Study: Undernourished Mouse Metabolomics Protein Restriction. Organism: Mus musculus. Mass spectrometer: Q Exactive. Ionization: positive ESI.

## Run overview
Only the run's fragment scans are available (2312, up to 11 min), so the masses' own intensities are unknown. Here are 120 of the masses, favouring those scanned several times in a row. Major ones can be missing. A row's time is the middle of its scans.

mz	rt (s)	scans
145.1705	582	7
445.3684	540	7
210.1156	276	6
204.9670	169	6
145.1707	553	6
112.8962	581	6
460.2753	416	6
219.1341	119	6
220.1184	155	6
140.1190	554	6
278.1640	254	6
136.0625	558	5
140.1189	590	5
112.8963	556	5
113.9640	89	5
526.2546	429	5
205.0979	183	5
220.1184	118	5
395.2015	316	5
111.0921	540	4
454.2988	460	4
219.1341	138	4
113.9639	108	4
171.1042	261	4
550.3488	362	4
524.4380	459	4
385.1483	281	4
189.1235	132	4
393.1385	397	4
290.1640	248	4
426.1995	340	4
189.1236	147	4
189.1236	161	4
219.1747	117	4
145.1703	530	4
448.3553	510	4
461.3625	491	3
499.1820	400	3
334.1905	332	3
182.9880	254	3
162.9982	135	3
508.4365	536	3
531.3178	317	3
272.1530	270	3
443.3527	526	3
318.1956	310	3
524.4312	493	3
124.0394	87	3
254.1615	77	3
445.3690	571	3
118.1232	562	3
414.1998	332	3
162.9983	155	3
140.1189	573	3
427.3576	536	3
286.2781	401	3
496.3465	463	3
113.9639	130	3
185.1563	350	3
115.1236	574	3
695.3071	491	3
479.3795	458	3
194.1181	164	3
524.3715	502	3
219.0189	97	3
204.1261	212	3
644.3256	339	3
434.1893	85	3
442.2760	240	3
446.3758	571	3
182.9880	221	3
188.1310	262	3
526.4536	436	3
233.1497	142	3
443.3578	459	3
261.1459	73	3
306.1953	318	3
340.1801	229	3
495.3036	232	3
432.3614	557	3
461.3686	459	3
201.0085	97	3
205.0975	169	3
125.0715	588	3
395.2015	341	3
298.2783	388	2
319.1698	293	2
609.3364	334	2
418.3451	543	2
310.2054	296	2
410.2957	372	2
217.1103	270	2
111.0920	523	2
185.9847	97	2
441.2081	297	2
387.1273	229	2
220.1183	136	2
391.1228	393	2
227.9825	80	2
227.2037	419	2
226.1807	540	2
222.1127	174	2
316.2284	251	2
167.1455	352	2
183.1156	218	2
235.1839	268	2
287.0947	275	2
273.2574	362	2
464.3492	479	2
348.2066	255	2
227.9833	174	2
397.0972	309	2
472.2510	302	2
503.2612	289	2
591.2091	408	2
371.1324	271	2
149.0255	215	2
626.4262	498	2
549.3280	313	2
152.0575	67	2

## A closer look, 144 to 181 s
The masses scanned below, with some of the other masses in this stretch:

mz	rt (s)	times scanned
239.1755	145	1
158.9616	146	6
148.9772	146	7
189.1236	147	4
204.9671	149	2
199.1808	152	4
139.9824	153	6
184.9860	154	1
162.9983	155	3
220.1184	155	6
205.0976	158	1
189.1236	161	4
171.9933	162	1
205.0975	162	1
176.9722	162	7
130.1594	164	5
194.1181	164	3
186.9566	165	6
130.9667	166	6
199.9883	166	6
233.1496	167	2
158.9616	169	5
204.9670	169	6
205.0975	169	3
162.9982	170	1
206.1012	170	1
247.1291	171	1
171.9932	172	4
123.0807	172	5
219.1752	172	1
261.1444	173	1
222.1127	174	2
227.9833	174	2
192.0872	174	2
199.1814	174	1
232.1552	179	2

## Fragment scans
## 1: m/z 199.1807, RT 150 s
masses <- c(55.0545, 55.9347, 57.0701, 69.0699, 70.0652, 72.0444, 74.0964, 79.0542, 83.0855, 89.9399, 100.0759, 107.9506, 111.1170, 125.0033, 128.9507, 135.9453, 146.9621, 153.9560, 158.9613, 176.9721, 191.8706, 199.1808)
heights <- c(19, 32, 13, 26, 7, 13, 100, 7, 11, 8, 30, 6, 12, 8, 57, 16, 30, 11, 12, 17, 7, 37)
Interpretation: Tentative composition C11H23N2O+.
Structure candidates for C11H22N2O [M+H]+, most likely first: 3-cyclohexyl-1,1-diethylurea, CCN(CC)C(=O)NC1CCCCC1: 0.35; other: 0.65
Assigned peaks: 199.1808 C11H23N2O+ precursor; 111.1170 C8H15+ (loss of C3H8N2O); 100.0759 C5H10NO+ (loss of C6H13N); 83.0855 C6H11+; 79.0542 C6H7+; 74.0964 C4H12N+; 72.0444 C3H6NO+; 70.0652 C4H8N+; 69.0699 C5H9+; 57.0701 C4H9+; 55.0545 C4H7+

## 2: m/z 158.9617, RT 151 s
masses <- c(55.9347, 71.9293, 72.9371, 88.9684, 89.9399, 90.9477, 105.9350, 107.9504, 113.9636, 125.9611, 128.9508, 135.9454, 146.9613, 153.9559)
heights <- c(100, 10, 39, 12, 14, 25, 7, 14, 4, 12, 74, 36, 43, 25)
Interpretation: Likely salt cluster ion.

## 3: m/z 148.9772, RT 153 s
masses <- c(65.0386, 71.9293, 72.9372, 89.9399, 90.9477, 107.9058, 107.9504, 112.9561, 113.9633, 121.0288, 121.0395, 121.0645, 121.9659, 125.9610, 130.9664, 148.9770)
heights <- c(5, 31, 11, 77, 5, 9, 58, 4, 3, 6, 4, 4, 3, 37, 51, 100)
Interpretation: Likely inorganic or metal-containing ion.

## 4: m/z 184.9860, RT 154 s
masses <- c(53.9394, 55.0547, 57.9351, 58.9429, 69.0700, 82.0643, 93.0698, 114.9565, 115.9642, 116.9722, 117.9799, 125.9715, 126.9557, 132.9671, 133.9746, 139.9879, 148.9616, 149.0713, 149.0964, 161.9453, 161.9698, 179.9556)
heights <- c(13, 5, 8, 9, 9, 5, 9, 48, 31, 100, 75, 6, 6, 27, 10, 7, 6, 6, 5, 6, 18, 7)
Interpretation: Likely inorganic or metal-containing ion.

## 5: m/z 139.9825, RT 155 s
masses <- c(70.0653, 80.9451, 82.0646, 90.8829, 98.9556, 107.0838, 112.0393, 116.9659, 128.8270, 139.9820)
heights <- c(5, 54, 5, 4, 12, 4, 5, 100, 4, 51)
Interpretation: Likely inorganic or metal-containing ion.

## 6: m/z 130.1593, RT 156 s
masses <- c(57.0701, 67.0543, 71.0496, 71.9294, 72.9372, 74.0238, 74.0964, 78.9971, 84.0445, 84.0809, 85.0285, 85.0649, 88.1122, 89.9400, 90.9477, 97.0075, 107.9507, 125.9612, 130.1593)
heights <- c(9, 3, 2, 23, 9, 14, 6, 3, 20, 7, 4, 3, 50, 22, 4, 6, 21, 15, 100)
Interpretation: Ion formula C8H20N+; adduct and structure open.

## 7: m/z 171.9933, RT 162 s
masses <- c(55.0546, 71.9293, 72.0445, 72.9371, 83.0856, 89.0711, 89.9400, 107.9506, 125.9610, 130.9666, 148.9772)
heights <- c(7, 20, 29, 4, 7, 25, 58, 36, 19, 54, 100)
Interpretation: Likely inorganic or metal-containing ion.

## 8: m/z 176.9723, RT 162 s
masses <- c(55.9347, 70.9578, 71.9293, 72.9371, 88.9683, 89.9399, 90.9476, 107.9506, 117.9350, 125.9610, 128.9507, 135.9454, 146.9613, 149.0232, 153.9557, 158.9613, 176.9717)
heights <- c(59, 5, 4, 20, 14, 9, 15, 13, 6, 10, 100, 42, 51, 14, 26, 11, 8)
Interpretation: Likely inorganic or metal-containing ion.

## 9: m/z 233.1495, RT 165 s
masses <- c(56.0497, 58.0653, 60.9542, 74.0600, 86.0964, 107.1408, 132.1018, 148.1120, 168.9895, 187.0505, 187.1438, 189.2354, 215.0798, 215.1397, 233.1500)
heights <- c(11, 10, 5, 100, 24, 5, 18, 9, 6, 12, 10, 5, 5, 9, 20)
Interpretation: Ion C10H21N2O4+, likely [M+H]+ of C10H20N2O4; structure open. Class: Carboxylic acids and derivatives.
Assigned peaks: 233.1500 C10H21N2O4+ precursor; 215.1397 C10H19N2O3+ (loss of H2O); 187.1438 C9H19N2O2+ (loss of CH2O2); 132.1018 C6H14NO2+; 86.0964 C5H12N+; 74.0600 C3H8NO+; 58.0653 C3H8N+; 56.0497 C3H6N+

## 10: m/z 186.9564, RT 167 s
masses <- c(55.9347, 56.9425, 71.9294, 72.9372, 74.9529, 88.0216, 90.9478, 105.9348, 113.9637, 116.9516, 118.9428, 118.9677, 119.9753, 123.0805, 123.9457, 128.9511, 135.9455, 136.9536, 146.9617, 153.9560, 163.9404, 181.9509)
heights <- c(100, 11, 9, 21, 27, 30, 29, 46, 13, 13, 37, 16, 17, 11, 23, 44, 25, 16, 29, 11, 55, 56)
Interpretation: Likely inorganic or metal-containing ion.

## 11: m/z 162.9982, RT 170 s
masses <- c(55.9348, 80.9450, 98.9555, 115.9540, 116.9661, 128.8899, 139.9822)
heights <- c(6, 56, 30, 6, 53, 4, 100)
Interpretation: Likely inorganic or metal-containing ion.

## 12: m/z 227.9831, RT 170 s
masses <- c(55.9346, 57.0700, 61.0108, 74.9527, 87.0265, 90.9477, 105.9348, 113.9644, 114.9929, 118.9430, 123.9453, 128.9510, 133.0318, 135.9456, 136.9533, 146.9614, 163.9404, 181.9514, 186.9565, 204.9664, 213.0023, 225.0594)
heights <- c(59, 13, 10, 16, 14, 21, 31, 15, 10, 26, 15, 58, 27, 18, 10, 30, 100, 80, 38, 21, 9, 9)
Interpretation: Likely inorganic or metal-containing ion.

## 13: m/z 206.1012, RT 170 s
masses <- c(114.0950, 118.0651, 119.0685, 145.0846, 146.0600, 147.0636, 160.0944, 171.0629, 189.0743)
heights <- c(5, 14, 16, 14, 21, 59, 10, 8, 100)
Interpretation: Ion formula C11H13N2O2+; adduct and structure open. The selected precursor is its M+1 isotope peak.

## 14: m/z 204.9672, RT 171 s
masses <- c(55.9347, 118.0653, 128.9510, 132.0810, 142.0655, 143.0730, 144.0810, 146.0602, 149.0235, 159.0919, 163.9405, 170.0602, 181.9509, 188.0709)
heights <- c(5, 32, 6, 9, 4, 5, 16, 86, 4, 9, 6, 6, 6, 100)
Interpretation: Likely inorganic or metal-containing ion. This scan alone may not settle the call.

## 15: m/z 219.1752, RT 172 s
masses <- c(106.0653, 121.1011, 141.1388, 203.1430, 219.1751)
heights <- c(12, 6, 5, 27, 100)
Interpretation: Tentative composition C15H23O+.
Structure candidates for C15H22O [M+H]+, most likely first: 2-[1-methyl-2,4-bis(prop-1-en-2-yl)cyclohexyl]ethenone, C=C(C)C1CCC(C)(C=C=O)C(C(=C)C)C1: 0.35; Turmerone, CC(C)=CC(=O)CC(C)C1=CCC(C)=CC1: 0.05; other: 0.60
Assigned peaks: 219.1751 C15H23O+ precursor; 203.1430 C14H19O+ (loss of CH4); 121.1011 C9H13+ (loss of C6H10O)

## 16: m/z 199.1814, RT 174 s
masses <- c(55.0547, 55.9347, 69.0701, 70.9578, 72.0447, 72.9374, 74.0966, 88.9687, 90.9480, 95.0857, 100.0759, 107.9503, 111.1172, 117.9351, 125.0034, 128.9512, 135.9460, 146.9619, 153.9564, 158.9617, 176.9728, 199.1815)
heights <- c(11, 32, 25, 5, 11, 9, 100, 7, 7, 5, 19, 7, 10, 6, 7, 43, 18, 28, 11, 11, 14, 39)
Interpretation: Ion C11H23N2O+, likely [M+H]+ of C11H22N2O; structure open. Class: Organic carbonic acids and derivatives.
Structure candidates for C11H22N2O [M+H]+, most likely first: 3-cyclohexyl-1,1-diethylurea, CCN(CC)C(=O)NC1CCCCC1: 0.45; other: 0.55
Assigned peaks: 199.1815 C11H23N2O+ precursor; 111.1172 C8H15+ (loss of C3H8N2O); 100.0759 C5H10NO+ (loss of C6H13N); 95.0857 C7H11+; 74.0966 C4H12N+; 72.0447 C3H6NO+; 69.0701 C5H9+; 55.0547 C4H7+

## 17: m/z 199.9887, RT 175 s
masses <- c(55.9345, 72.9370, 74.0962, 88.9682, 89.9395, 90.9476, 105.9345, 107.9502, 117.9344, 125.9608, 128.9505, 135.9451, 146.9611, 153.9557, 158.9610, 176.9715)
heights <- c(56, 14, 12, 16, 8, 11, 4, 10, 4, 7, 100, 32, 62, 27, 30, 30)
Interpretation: Likely inorganic or metal-containing ion.

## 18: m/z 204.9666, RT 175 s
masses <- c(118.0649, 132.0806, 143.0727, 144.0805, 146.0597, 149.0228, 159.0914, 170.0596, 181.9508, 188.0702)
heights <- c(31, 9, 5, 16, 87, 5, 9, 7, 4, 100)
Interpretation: Likely inorganic or metal-containing ion. This scan alone may not settle the call.

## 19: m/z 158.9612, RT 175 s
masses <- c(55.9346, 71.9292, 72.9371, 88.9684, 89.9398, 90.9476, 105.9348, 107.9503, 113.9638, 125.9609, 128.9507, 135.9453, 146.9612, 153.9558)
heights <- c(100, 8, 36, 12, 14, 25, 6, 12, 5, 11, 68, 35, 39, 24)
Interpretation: Likely inorganic or metal-containing ion.

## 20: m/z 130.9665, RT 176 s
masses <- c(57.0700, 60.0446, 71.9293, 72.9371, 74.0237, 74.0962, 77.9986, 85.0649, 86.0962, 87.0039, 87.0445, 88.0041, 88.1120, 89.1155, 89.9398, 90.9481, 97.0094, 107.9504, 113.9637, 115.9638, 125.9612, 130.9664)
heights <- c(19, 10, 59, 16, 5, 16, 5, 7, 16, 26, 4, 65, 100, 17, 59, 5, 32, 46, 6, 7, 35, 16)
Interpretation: Likely inorganic or metal-containing ion.

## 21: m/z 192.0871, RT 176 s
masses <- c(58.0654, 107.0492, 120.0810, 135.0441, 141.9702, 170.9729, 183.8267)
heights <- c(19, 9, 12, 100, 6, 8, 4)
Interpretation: Small ions: 58.0654 C3H8N+.

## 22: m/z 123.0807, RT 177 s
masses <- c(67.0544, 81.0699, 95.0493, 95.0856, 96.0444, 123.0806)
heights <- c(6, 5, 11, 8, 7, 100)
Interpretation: Ion C8H11O+, likely [M+H]+ of C8H10O; structure open.
Structure candidates for C8H10O [M+H]+, most likely first: 2-(cyclohexen-1-yl)ethynol, OC#CC1=CCCCC1: 0.35; cyclohepta-1,5-diene-1-carbaldehyde, O=CC1=CCCC=CC1: 0.08; bicyclo[2.2.1]hept-2-ene-2-carbaldehyde, O=CC1=CC2CCC1C2: 0.07; 2-cyclohex-3-en-1-yloxirene, C1=CCC(C2=CO2)CC1: 0.07; 4-methylbicyclo[3.2.0]hept-3-en-2-one, CC1=CC(=O)C2CCC12: 0.06; other: 0.37
Assigned peaks: 123.0806 C8H11O+ precursor; 95.0856 C7H11+ (loss of CO); 95.0493 C6H7O+ (loss of C2H4); 81.0699 C6H9+ (loss of C2H2O); 67.0544 C5H7+ (loss of C3H4O)

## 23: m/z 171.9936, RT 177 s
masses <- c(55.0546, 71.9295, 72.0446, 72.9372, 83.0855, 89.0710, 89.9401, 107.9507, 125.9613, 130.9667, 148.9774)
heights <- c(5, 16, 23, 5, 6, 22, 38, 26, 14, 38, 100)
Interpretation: Likely inorganic or metal-containing ion.

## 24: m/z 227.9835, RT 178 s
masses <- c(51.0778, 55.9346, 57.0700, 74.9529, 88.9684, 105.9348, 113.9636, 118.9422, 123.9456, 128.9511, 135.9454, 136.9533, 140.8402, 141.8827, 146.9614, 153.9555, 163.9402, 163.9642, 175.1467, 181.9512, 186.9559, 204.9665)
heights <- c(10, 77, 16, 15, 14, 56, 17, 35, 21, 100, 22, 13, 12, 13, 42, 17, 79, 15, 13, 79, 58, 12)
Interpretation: Likely inorganic or metal-containing ion.

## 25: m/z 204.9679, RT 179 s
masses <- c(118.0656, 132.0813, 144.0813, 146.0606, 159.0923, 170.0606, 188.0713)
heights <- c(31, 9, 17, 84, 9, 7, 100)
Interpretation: Likely inorganic or metal-containing ion. This scan alone may not settle the call.

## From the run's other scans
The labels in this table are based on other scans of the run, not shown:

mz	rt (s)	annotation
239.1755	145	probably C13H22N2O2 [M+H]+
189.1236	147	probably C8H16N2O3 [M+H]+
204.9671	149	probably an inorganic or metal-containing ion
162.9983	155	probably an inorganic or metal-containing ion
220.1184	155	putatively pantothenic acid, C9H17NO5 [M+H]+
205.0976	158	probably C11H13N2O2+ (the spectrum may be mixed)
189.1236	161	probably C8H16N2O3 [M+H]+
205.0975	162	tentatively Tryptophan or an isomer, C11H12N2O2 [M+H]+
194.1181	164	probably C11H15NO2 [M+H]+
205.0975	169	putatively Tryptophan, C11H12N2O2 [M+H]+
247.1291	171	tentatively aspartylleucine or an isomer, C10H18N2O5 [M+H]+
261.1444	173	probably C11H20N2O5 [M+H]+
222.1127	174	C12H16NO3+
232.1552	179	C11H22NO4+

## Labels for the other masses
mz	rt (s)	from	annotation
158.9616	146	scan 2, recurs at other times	probably a salt cluster ion (perhaps background, or a peak's tail)
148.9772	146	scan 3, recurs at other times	probably an inorganic or metal-containing ion (perhaps background, or a peak's tail)
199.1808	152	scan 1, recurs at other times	tentatively C11H23N2O+ (perhaps background, or a peak's tail)
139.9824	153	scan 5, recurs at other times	probably an inorganic or metal-containing ion (perhaps background, or a peak's tail)
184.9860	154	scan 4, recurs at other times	probably an inorganic or metal-containing ion (perhaps background, or a peak's tail)
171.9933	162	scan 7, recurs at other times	probably an inorganic or metal-containing ion (perhaps background, or a peak's tail)
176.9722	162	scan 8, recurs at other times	probably an inorganic or metal-containing ion (perhaps background, or a peak's tail)
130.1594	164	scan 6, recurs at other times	probably C8H20N+ (perhaps background, or a peak's tail)
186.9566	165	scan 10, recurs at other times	probably an inorganic or metal-containing ion (perhaps background, or a peak's tail)
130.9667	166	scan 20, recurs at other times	probably an inorganic or metal-containing ion (perhaps background, or a peak's tail)
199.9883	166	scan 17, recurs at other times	probably an inorganic or metal-containing ion (perhaps background, or a peak's tail)
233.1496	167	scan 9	probably C10H20N2O4 [M+H]+
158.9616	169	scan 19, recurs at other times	probably an inorganic or metal-containing ion (perhaps background, or a peak's tail)
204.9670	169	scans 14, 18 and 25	probably an inorganic or metal-containing ion
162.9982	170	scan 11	probably an inorganic or metal-containing ion
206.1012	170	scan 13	perhaps an isotope peak of C11H13N2O2+
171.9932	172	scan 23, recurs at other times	probably an inorganic or metal-containing ion (perhaps background, or a peak's tail)
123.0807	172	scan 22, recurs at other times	probably C8H10O [M+H]+ (perhaps background, or a peak's tail)
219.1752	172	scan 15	tentatively C15H23O+
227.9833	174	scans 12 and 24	probably an inorganic or metal-containing ion
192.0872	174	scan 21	unknown
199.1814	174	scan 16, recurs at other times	probably C11H22N2O [M+H]+ (perhaps background, or a peak's tail)